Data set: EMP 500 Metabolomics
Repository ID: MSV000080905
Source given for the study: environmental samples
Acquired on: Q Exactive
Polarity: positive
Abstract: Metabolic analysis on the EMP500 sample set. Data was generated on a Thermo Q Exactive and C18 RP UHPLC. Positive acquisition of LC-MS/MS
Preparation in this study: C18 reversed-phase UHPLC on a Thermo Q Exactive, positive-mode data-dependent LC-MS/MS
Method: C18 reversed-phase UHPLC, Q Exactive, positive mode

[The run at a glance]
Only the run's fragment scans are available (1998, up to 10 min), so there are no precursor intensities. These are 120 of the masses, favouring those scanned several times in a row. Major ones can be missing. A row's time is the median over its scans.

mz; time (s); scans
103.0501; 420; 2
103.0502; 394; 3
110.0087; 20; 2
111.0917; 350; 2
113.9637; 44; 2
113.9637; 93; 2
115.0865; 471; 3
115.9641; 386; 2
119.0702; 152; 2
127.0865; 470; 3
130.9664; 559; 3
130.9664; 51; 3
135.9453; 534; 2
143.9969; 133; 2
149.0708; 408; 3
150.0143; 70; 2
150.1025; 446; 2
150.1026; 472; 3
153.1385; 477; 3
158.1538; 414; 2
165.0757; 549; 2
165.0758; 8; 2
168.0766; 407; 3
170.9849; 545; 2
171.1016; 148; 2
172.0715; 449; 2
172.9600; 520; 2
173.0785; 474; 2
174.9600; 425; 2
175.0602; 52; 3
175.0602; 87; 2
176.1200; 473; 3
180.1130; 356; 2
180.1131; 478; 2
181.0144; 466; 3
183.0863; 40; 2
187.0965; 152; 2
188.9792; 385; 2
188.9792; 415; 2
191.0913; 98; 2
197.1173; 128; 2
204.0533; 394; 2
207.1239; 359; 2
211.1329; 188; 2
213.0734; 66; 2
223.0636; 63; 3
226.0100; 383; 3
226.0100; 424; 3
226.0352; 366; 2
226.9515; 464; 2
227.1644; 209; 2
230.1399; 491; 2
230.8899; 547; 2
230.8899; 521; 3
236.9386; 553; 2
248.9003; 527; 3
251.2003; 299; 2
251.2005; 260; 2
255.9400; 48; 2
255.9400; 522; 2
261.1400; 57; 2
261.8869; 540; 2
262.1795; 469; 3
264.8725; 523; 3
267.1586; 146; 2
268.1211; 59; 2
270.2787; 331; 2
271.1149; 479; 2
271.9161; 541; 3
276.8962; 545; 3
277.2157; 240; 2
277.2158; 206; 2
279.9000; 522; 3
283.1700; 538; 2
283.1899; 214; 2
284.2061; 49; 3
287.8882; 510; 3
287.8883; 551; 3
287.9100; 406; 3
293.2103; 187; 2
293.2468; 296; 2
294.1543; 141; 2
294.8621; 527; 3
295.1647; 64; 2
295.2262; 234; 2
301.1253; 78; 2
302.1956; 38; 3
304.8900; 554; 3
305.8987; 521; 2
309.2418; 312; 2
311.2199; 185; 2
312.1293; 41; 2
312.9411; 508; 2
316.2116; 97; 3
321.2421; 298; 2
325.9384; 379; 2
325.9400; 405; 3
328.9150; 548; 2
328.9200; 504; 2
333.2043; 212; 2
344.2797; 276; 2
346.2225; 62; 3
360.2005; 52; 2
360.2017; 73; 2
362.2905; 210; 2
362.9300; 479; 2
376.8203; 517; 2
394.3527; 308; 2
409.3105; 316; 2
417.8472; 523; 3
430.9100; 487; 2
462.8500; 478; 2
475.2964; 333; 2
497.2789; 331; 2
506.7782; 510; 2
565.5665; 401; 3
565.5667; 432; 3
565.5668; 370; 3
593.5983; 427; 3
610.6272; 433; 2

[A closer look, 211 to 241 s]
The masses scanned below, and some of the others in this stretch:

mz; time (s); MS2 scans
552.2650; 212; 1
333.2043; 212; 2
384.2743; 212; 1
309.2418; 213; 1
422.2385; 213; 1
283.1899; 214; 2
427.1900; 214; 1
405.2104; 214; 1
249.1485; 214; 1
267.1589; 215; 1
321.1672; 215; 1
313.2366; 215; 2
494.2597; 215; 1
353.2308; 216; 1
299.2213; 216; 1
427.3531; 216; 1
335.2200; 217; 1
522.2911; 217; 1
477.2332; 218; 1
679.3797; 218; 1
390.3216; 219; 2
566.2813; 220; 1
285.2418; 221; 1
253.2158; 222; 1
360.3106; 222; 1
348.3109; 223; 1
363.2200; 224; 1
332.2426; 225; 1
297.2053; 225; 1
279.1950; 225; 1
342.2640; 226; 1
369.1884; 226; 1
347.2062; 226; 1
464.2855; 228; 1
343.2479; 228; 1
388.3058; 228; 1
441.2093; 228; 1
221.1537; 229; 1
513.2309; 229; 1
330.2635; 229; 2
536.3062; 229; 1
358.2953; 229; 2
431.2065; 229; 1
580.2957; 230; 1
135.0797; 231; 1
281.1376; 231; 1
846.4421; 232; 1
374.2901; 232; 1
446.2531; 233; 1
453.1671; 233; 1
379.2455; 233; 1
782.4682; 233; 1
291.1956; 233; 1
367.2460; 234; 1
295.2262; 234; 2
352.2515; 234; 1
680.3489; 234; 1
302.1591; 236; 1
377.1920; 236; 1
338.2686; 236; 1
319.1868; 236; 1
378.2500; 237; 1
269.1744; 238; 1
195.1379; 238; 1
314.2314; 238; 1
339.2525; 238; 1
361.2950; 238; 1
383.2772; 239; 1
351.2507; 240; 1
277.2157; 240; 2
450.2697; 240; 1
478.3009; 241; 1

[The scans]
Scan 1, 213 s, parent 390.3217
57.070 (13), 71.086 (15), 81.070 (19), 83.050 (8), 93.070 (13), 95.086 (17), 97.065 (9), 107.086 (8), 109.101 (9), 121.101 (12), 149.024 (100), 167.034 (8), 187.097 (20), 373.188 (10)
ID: C21H44NO5+; most likely C21H40O5 as [M+NH4]+. No structure assigned.
Fragment ions:
  m/z 187.097 C9H15O4+
  m/z 121.101 C9H13+
  m/z 109.101 C8H13+
  m/z 107.086 C8H11+
  m/z 97.065 C6H9O+
  m/z 95.086 C7H11+
  m/z 93.070 C7H9+
  m/z 83.050 C5H7O+
  m/z 81.070 C6H9+
  m/z 71.086 C5H11+
  m/z 57.070 C4H9+

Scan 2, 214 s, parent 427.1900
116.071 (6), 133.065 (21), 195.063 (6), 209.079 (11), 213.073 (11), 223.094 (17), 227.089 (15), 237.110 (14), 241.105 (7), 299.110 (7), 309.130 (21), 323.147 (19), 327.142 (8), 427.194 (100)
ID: Low-mass fragments fit 116.071 C5H10NO2+.

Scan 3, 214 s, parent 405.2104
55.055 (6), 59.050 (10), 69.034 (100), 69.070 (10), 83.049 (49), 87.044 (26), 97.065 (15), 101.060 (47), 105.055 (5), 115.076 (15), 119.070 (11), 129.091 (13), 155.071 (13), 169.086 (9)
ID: Tentative composition C19H33O9+.
Fragment ions:
  m/z 169.086 C9H13O3+
  m/z 155.071 C8H11O3+
  m/z 129.091 C7H13O2+
  m/z 119.070 C5H11O3+
  m/z 115.076 C6H11O2+
  m/z 105.055 C4H9O3+
  m/z 101.060 C5H9O2+
  m/z 97.065 C6H9O+
  m/z 87.044 C4H7O2+
  m/z 83.049 C5H7O+
  m/z 69.070 C5H9+
  m/z 69.034 C4H5O+
  m/z 59.050 C3H7O+
  m/z 55.055 C4H7+

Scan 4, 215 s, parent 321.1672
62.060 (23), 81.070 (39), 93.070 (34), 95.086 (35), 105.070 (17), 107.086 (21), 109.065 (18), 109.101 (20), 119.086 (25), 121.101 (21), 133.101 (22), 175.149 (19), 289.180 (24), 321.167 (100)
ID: C16H26NaO5+; most likely C16H26O5 as [M+Na]+. No structure assigned.
Chance of each structure for C16H26O5 [M+Na]+:
  CC1CCC2C(C)C(O)OC3OC4(C)CCC1C32COO4 (0.10)
  Artemether, COC1OC2OC3(C)CCC4C(C)CCC(C1C)C24OO3 (0.06)
  not listed (0.84)
Fragment ions:
  m/z 321.167 precursor
  m/z 175.149 C13H19+
  m/z 133.101 C10H13+
  m/z 121.101 C9H13+
  m/z 119.086 C9H11+
  m/z 109.101 C8H13+
  m/z 109.065 C7H9O+
  m/z 107.086 C8H11+
  m/z 105.070 C8H9+
  m/z 95.086 C7H11+
  m/z 93.070 C7H9+
  m/z 81.070 C6H9+

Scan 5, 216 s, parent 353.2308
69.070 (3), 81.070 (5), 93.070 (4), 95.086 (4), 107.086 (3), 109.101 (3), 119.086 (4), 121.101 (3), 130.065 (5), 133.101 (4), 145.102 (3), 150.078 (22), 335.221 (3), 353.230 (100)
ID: Tentative composition C20H33O5+.
Fragment ions:
  m/z 353.230 precursor
  m/z 335.221 C20H31O4+ (H2O lost)
  m/z 145.102 C11H13+
  m/z 133.101 C10H13+
  m/z 121.101 C9H13+
  m/z 119.086 C9H11+
  m/z 109.101 C8H13+
  m/z 107.086 C8H11+
  m/z 95.086 C7H11+
  m/z 93.070 C7H9+
  m/z 81.070 C6H9+
  m/z 69.070 C5H9+

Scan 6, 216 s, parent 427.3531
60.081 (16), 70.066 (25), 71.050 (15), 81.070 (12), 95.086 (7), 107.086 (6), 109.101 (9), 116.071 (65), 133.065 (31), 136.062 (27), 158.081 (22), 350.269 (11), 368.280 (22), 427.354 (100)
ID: Neutral losses: C3H9N to 368.280. Low-mass fragments fit 116.071 C5H10NO2+, 109.101 C8H13+, 107.086 C8H11+, 95.086 C7H11+, 81.070 C6H9+, 71.050 C4H7O+, 70.066 C4H8N+, 60.081 C3H10N+. Commonly read as 70.066 (proline immonium), though other structures fit.

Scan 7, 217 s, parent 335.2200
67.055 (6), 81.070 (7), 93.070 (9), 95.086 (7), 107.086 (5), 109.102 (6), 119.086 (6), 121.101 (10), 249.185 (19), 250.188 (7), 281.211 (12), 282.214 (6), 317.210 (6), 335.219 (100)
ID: Tentative composition C18H32NaO4+.
Fragment ions:
  m/z 335.219 precursor
  m/z 317.210 C18H30NaO3+ (H2O lost)
  m/z 281.211 C17H29O3+ (CH3NaO lost)
  m/z 249.185 C16H25O2+
  m/z 121.101 C9H13+
  m/z 119.086 C9H11+
  m/z 109.102 C8H13+
  m/z 107.086 C8H11+
  m/z 95.086 C7H11+
  m/z 93.070 C7H9+
  m/z 81.070 C6H9+
  m/z 67.055 C5H7+

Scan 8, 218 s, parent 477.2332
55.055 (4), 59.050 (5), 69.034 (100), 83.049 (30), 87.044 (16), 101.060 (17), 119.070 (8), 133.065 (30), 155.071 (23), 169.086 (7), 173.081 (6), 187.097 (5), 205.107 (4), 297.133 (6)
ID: C22H37O11+; most likely C22H36O11 as [M+H]+. No structure assigned. Class: Carboxylic acids and derivatives.
Fragment ions:
  m/z 297.133 C15H21O6+
  m/z 187.097 C9H15O4+
  m/z 173.081 C8H13O4+
  m/z 169.086 C9H13O3+
  m/z 155.071 C8H11O3+
  m/z 133.065 C9H9O+
  m/z 119.070 C5H11O3+
  m/z 101.060 C5H9O2+
  m/z 87.044 C4H7O2+
  m/z 83.049 C5H7O+
  m/z 69.034 C4H5O+
  m/z 59.050 C3H7O+

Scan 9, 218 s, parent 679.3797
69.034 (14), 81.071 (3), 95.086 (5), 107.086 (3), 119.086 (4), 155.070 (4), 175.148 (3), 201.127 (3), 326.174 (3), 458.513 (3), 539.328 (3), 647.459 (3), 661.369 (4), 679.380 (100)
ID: Neutral losses: H2O to 661.369. Low-mass fragments fit 119.086 C9H11+, 107.086 C8H11+, 95.086 C7H11+, 81.071 C6H9+, 69.034 C4H5O+.

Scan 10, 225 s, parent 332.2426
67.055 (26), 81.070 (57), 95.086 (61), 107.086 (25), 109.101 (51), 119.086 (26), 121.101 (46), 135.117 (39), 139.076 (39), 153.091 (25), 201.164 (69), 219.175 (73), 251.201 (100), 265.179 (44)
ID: C17H34NO5+; most likely C17H30O5 as [M+NH4]+. No structure assigned.
Fragment ions:
  m/z 265.179 C16H25O3+
  m/z 251.201 C16H27O2+
  m/z 219.175 C15H23O+
  m/z 201.164 C15H21+
  m/z 153.091 C9H13O2+
  m/z 139.076 C8H11O2+
  m/z 135.117 C10H15+
  m/z 121.101 C9H13+
  m/z 119.086 C9H11+
  m/z 109.101 C8H13+
  m/z 107.086 C8H11+
  m/z 95.086 C7H11+
  m/z 81.070 C6H9+
  m/z 67.055 C5H7+

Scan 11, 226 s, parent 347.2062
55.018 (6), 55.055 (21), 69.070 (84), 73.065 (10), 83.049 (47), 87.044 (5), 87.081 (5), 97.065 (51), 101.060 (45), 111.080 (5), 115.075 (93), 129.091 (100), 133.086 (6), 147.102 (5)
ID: C17H31O7+; most likely C17H30O7 as [M+H]+. No structure assigned.
Fragment ions:
  m/z 147.102 C7H15O3+
  m/z 133.086 C6H13O3+
  m/z 129.091 C7H13O2+
  m/z 115.075 C6H11O2+
  m/z 111.080 C7H11O+
  m/z 101.060 C5H9O2+
  m/z 97.065 C6H9O+
  m/z 87.081 C5H11O+
  m/z 87.044 C4H7O2+
  m/z 83.049 C5H7O+
  m/z 73.065 C4H9O+
  m/z 69.070 C5H9+
  m/z 55.055 C4H7+
  m/z 55.018 C3H3O+

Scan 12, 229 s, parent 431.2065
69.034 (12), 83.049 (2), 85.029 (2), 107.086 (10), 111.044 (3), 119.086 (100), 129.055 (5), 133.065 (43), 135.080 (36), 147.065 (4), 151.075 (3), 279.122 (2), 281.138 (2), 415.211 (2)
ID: Tentative composition C24H31O7+.
Fragment ions:
  m/z 135.080 C9H11O+
  m/z 133.065 C9H9O+
  m/z 129.055 C6H9O3+
  m/z 119.086 C9H11+
  m/z 107.086 C8H11+
  m/z 69.034 C4H5O+

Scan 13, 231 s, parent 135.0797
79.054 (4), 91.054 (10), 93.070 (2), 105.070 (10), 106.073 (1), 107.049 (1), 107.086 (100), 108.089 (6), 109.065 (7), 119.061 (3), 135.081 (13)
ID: C9H11O+; most likely C9H10O as [M+H]+. No structure assigned.
Chance of each structure for C9H10O [M+H]+:
  3,4-Dimethylbenzaldehyde, Cc1ccc(C=O)cc1C (0.15)
  2,4-Dimethylbenzaldehyde, Cc1ccc(C=O)c(C)c1 (0.07)
  3,5-Dimethylbenzaldehyde, Cc1cc(C)cc(C=O)c1 (0.04)
  not listed (0.74)
Fragment ions:
  m/z 135.081 precursor
  m/z 109.065 C7H9O+ (C2H2 lost)
  m/z 107.086 C8H11+ (CO lost)
  m/z 105.070 C8H9+ (CH2O lost)
  m/z 91.054 C7H7+ (C2H4O lost)
  m/z 79.054 C6H7+ (C3H4O lost)

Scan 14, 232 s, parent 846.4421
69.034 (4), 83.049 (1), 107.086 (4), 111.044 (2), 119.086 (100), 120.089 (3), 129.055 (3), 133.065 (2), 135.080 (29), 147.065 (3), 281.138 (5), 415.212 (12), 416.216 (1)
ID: Tentative composition C48H64NO12+. This ion alone may not settle the call.
Fragment ions:
  m/z 415.212 C24H31O6+
  m/z 281.138 C15H21O5+
  m/z 135.080 C9H11O+
  m/z 119.086 C9H11+
  m/z 107.086 C8H11+

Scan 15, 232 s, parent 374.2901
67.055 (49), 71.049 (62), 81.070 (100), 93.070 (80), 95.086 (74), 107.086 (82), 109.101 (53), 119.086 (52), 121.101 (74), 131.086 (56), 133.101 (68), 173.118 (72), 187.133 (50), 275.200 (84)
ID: C20H40NO5+; most likely C20H36O5 as [M+NH4]+. No structure assigned.
Fragment ions:
  m/z 275.200 C18H27O2+
  m/z 187.133 C10H19O3+
  m/z 173.118 C9H17O3+
  m/z 133.101 C10H13+
  m/z 131.086 C10H11+
  m/z 121.101 C9H13+
  m/z 119.086 C9H11+
  m/z 109.101 C8H13+
  m/z 107.086 C8H11+
  m/z 95.086 C7H11+
  m/z 93.070 C7H9+
  m/z 81.070 C6H9+
  m/z 71.049 C4H7O+
  m/z 67.055 C5H7+

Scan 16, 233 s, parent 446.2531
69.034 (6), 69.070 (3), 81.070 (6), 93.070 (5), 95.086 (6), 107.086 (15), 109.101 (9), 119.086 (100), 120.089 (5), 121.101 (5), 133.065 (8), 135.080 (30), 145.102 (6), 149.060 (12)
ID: C25H36NO6+; most likely C25H32O6 as [M+NH4]+. No structure assigned.
Chance of each structure for C25H32O6 [M+NH4]+:
  Cc1ccc(C2OC(C(O)CO)C3OC(c4ccc(C)c(C)c4)OC(C)C3O2)cc1C (0.13)
  Cc1ccc(C2OC3COC(c4ccc(C(C)C)cc4)OC3C(C(O)CO)O2)cc1C (0.09)
  Cc1ccc(C2OCC3OC(c4ccc(C(C)C)cc4)OC(C(O)CO)C3O2)cc1C (0.05)
  not listed (0.73)
Fragment ions:
  m/z 149.060 C9H9O2+
  m/z 145.102 C11H13+
  m/z 135.080 C9H11O+
  m/z 133.065 C9H9O+
  m/z 121.101 C9H13+
  m/z 119.086 C9H11+
  m/z 109.101 C8H13+
  m/z 107.086 C8H11+
  m/z 95.086 C7H11+
  m/z 93.070 C7H9+
  m/z 81.070 C6H9+
  m/z 69.034 C4H5O+

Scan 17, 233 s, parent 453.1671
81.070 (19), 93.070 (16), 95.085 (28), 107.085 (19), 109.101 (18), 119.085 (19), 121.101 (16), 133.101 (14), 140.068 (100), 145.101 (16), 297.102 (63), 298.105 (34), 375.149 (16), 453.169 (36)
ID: Low-mass fragments fit 145.101 C11H13+, 133.101 C10H13+, 121.101 C9H13+, 119.085 C9H11+, 109.101 C8H13+, 107.085 C8H11+, 95.085 C7H11+, 93.070 C7H9+, 81.070 C6H9+.

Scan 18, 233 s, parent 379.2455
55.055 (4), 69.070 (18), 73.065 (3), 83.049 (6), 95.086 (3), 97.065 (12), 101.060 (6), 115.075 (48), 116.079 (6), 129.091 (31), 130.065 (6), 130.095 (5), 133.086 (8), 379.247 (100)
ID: Comes out with scan 15, and the two masses fit one molecule, C20H36O5, as [M+NH4]+ there and [M+Na]+ here. Going by this scan only: C22H35O5+; most likely C22H34O5 as [M+H]+. No structure assigned. A better scan would help confirm this.
Fragment ions:
  m/z 379.247 precursor
  m/z 129.091 C7H13O2+
  m/z 115.075 C6H11O2+
  m/z 101.060 C5H9O2+
  m/z 97.065 C6H9O+
  m/z 95.086 C7H11+
  m/z 83.049 C5H7O+
  m/z 73.065 C4H9O+
  m/z 69.070 C5H9+
  m/z 55.055 C4H7+

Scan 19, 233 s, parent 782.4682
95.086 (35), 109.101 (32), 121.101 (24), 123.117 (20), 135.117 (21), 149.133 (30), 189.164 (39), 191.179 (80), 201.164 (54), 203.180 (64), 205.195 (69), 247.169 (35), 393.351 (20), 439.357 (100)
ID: Level 3: related to the [M+NH4]+ ion of Zingibroside R1, CC1(C)CCC2(C(=O)O)CCC3(C)C(=CCC4C5(C)CCC(OC6OC(C(=O)O)C(O)C(O)C6OC6OC(CO)C(O)C(O)C6O)C(C)(C)C5CCC43C)C2C1, with -CH2O (-30.0106 Da). 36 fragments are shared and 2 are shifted. Ion C41H68NO13+, neutral C41H64O13. The scaffold is a hypothesis.
Fragment ions:
  m/z 439.357 C30H47O2+
  m/z 393.351 C29H45+
  m/z 247.169 C16H23O2+
  m/z 205.195 C15H25+
  m/z 203.180 C15H23+
  m/z 201.164 C15H21+
  m/z 191.179 C14H23+
  m/z 189.164 C14H21+
  m/z 149.133 C11H17+
  m/z 135.117 C10H15+
  m/z 123.117 C9H15+
  m/z 121.101 C9H13+
  m/z 109.101 C8H13+
  m/z 95.086 C7H11+

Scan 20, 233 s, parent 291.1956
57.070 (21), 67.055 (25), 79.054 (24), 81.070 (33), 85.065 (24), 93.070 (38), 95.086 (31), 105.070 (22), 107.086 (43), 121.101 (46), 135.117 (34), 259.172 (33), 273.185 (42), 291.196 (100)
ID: Ion formula C18H27O3+; adduct and structure open. A better scan would help confirm this.
Fragment ions:
  m/z 291.196 precursor
  m/z 273.185 C18H25O2+ (H2O lost)
  m/z 135.117 C10H15+
  m/z 121.101 C9H13+
  m/z 107.086 C8H11+
  m/z 105.070 C8H9+
  m/z 95.086 C7H11+
  m/z 93.070 C7H9+
  m/z 85.065 C5H9O+
  m/z 81.070 C6H9+
  m/z 79.054 C6H7+
  m/z 67.055 C5H7+
  m/z 57.070 C4H9+

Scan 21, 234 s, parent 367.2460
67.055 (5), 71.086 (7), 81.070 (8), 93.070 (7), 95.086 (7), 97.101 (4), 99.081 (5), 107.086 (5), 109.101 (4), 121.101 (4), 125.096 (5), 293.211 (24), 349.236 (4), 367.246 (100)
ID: Tentative composition C21H35O5+.
Fragment ions:
  m/z 367.246 precursor
  m/z 349.236 C21H33O4+ (H2O lost)
  m/z 293.211 C18H29O3+ (C3H6O2 lost)
  m/z 125.096 C8H13O+
  m/z 121.101 C9H13+
  m/z 109.101 C8H13+
  m/z 107.086 C8H11+
  m/z 99.081 C6H11O+
  m/z 97.101 C7H13+
  m/z 95.086 C7H11+
  m/z 93.070 C7H9+
  m/z 81.070 C6H9+
  m/z 71.086 C5H11+
  m/z 67.055 C5H7+

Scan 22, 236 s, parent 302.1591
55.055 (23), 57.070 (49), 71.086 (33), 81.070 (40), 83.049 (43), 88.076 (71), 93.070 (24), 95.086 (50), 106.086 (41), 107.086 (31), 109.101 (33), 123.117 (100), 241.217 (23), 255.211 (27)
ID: Tentative composition C14H24NO6+.
Fragment ions:
  m/z 123.117 C9H15+
  m/z 109.101 C8H13+
  m/z 107.086 C8H11+
  m/z 95.086 C7H11+
  m/z 93.070 C7H9+
  m/z 83.049 C5H7O+
  m/z 81.070 C6H9+
  m/z 71.086 C5H11+
  m/z 57.070 C4H9+
  m/z 55.055 C4H7+

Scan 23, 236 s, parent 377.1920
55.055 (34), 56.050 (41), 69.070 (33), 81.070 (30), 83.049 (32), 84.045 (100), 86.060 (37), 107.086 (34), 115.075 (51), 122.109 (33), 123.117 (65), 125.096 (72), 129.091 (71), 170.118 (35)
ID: Tentative composition C19H30NaO6+. A better scan would help confirm this.
Fragment ions:
  m/z 129.091 C7H13O2+
  m/z 125.096 C8H13O+
  m/z 123.117 C9H15+
  m/z 115.075 C6H11O2+
  m/z 107.086 C8H11+
  m/z 83.049 C5H7O+
  m/z 81.070 C6H9+
  m/z 69.070 C5H9+
  m/z 55.055 C4H7+

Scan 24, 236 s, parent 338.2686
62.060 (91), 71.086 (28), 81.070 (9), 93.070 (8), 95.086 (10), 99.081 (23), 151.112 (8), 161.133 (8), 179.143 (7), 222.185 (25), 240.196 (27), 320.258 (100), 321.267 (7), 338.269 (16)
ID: Probably NAE 18:3;O, C20H35NO3, as [M+H]+.
Fragment ions:
  m/z 338.269 precursor
  m/z 320.258 C20H34NO2+ (H2O lost)
  m/z 240.196 C14H26NO2+ (C6H10O lost)
  m/z 222.185 C14H24NO+
  m/z 179.143 C12H19O+
  m/z 161.133 C12H17+
  m/z 151.112 C10H15O+
  m/z 99.081 C6H11O+
  m/z 95.086 C7H11+
  m/z 93.070 C7H9+
  m/z 81.070 C6H9+
  m/z 71.086 C5H11+
  m/z 62.060 C2H8NO+

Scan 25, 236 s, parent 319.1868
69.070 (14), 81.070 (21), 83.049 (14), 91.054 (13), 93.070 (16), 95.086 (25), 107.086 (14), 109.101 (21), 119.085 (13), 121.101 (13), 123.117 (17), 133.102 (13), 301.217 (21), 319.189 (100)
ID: Tentative composition C17H28NaO4+.
Fragment ions:
  m/z 319.189 precursor
  m/z 133.102 C10H13+
  m/z 123.117 C9H15+
  m/z 121.101 C9H13+
  m/z 119.085 C9H11+
  m/z 109.101 C8H13+
  m/z 107.086 C8H11+
  m/z 95.086 C7H11+
  m/z 93.070 C7H9+
  m/z 91.054 C7H7+
  m/z 83.049 C5H7O+
  m/z 81.070 C6H9+
  m/z 69.070 C5H9+

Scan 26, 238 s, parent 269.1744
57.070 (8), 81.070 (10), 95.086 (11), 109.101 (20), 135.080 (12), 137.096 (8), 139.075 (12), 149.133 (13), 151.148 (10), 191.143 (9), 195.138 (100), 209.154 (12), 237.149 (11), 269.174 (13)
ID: C15H25O4+; most likely C15H24O4 as [M+H]+. No structure assigned.
Fragment ions:
  m/z 269.174 precursor
  m/z 237.149 C14H21O3+ (CH4O lost)
  m/z 209.154 C13H21O2+ (C2H4O2 lost)
  m/z 195.138 C12H19O2+ (C3H6O2 lost)
  m/z 191.143 C13H19O+ (C2H6O3 lost)
  m/z 151.148 C11H19+
  m/z 149.133 C11H17+
  m/z 139.075 C8H11O2+
  m/z 137.096 C9H13O+
  m/z 135.080 C9H11O+
  m/z 109.101 C8H13+
  m/z 95.086 C7H11+
  m/z 81.070 C6H9+
  m/z 57.070 C4H9+

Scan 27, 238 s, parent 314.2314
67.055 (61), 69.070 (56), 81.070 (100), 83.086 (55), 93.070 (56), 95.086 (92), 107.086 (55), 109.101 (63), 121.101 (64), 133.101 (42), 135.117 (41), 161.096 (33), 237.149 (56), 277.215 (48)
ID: Ion formula C17H32NO4+; adduct and structure open. A better scan would help confirm this.
Fragment ions:
  m/z 237.149 C14H21O3+
  m/z 161.096 C11H13O+
  m/z 135.117 C10H15+
  m/z 133.101 C10H13+
  m/z 121.101 C9H13+
  m/z 109.101 C8H13+
  m/z 107.086 C8H11+
  m/z 95.086 C7H11+
  m/z 93.070 C7H9+
  m/z 83.086 C6H11+
  m/z 81.070 C6H9+
  m/z 69.070 C5H9+
  m/z 67.055 C5H7+

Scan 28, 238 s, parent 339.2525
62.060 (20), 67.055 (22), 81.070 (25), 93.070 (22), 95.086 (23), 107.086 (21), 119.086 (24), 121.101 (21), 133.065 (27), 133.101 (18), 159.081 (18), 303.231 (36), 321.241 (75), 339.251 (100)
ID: C20H35O4+; most likely C20H34O4 as [M+H]+. No structure assigned.
Fragment ions:
  m/z 339.251 precursor
  m/z 303.231 C20H31O2+ (2 H2O lost)
  m/z 159.081 C11H11O+
  m/z 133.101 C10H13+
  m/z 133.065 C9H9O+
  m/z 121.101 C9H13+
  m/z 119.086 C9H11+
  m/z 107.086 C8H11+
  m/z 95.086 C7H11+
  m/z 93.070 C7H9+
  m/z 81.070 C6H9+
  m/z 67.055 C5H7+

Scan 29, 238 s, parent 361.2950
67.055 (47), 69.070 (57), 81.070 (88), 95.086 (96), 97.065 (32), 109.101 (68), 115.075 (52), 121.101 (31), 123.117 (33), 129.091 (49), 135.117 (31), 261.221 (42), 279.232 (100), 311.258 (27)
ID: C20H41O5+; most likely C20H40O5 as [M+H]+. No structure assigned.
Fragment ions:
  m/z 311.258 C19H35O3+
  m/z 279.232 C18H31O2+
  m/z 261.221 C18H29O+
  m/z 135.117 C10H15+
  m/z 129.091 C7H13O2+
  m/z 123.117 C9H15+
  m/z 121.101 C9H13+
  m/z 115.075 C6H11O2+
  m/z 109.101 C8H13+
  m/z 97.065 C6H9O+
  m/z 95.086 C7H11+
  m/z 81.070 C6H9+
  m/z 69.070 C5H9+
  m/z 67.055 C5H7+

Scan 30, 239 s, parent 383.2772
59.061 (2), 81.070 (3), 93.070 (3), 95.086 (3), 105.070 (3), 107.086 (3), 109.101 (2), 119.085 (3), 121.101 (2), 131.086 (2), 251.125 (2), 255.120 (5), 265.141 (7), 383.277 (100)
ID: Appears at about the same time as scan 29, and the two masses fit one molecule, C20H40O5, as [M+H]+ there and [M+Na]+ here. Going by this scan only: Tentative composition C22H39O5+. This ion alone may not settle the call.
Fragment ions:
  m/z 383.277 precursor
  m/z 131.086 C10H11+
  m/z 121.101 C9H13+
  m/z 119.085 C9H11+
  m/z 109.101 C8H13+
  m/z 107.086 C8H11+
  m/z 105.070 C8H9+
  m/z 95.086 C7H11+
  m/z 93.070 C7H9+
  m/z 81.070 C6H9+

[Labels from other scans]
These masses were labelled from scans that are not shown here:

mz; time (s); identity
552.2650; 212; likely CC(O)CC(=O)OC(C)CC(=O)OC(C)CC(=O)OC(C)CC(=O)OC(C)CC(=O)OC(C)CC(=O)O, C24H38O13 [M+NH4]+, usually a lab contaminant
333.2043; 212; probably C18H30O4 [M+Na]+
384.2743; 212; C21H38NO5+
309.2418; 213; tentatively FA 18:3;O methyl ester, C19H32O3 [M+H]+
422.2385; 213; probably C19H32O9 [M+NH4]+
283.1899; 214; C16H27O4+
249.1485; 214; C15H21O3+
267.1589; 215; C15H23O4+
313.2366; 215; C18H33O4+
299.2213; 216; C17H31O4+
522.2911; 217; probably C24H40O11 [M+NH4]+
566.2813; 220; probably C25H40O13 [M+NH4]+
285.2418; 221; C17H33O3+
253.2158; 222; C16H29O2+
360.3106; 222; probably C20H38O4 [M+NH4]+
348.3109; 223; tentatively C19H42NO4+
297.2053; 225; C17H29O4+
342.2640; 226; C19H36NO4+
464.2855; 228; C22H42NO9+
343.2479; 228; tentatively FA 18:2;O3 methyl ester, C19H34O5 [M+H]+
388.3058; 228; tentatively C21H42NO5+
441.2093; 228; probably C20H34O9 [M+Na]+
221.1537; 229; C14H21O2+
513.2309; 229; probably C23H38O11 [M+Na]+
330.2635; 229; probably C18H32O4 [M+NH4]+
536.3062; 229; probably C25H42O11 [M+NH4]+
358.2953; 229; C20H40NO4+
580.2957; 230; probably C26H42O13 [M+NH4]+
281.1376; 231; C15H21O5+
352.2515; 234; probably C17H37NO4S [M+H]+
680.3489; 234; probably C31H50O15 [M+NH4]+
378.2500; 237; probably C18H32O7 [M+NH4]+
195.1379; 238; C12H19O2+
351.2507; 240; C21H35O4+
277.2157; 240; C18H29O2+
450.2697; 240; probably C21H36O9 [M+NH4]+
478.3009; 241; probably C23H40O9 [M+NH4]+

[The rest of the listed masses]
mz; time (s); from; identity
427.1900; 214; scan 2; unknown
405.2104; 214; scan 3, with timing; probably [M+H]+ of the molecule that gives 422.2385 (C19H32O9)
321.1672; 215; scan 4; probably C16H26O5 [M+Na]+
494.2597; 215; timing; probably [M+NH4]+ of the molecule that gives 477.2332 (C22H36O11)
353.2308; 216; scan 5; tentatively C20H33O5+
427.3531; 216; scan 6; unknown
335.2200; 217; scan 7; tentatively C18H32NaO4+
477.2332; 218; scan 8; probably C22H36O11 [M+H]+
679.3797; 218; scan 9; unknown
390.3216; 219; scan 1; probably C21H40O5 [M+NH4]+
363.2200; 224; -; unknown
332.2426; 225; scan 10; probably C17H30O5 [M+NH4]+
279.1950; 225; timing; probably [M+H-2H2O]+ of the molecule that gives 332.2426 (C17H30O5)
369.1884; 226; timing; probably [M+Na]+ of the molecule that gives 347.2062 (C17H30O7)
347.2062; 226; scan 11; probably C17H30O7 [M+H]+
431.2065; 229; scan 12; tentatively C24H31O7+
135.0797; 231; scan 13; probably C9H10O [M+H]+
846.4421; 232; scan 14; tentatively C48H64NO12+
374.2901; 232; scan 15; probably C20H36O5 [M+NH4]+
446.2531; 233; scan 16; probably C25H32O6 [M+NH4]+
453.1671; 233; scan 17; unknown
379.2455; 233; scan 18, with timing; probably C22H34O5 [M+H]+, though it may just be [M+Na]+ of the molecule that gives 374.2901 (C20H36O5)
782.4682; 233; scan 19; probably C41H64O13 [M+NH4]+
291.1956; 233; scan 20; probably C18H27O3+
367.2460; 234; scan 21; tentatively C21H35O5+
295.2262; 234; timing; probably [M+H-H2O]+ of the molecule that gives 330.2635 (C18H32O4)
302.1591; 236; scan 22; tentatively C14H24NO6+
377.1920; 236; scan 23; tentatively C19H30NaO6+
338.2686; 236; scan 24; likely NAE 18:3;O, C20H35NO3 [M+H]+
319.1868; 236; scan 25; tentatively C17H28NaO4+
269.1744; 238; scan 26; probably C15H24O4 [M+H]+
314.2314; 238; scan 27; probably C17H32NO4+
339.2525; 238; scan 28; probably C20H34O4 [M+H]+
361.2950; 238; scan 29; probably C20H40O5 [M+H]+
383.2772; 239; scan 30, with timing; tentatively C22H39O5+, though it may just be [M+Na]+ of the molecule that gives 361.2950 (C20H40O5)

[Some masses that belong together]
- At 213 s, 2 masses probably come from one molecule, C19H32O9: 422.2385 [M+NH4]+ and 405.2104 [M+H]+.
- At 218 s, 2 masses probably come from one molecule, C22H36O11: 477.2332 [M+H]+ and 494.2597 [M+NH4]+.
- At 225 s, 2 masses probably come from one molecule, C17H30O5: 332.2426 [M+NH4]+ and 279.1950 [M+H-2H2O]+.
- At 226 s, 2 masses probably come from one molecule, C17H30O7: 347.2062 [M+H]+ and 369.1884 [M+Na]+.
- At 229 s, 2 masses probably come from one molecule, C18H32O4: 330.2635 [M+NH4]+ and 295.2262 [M+H-H2O]+.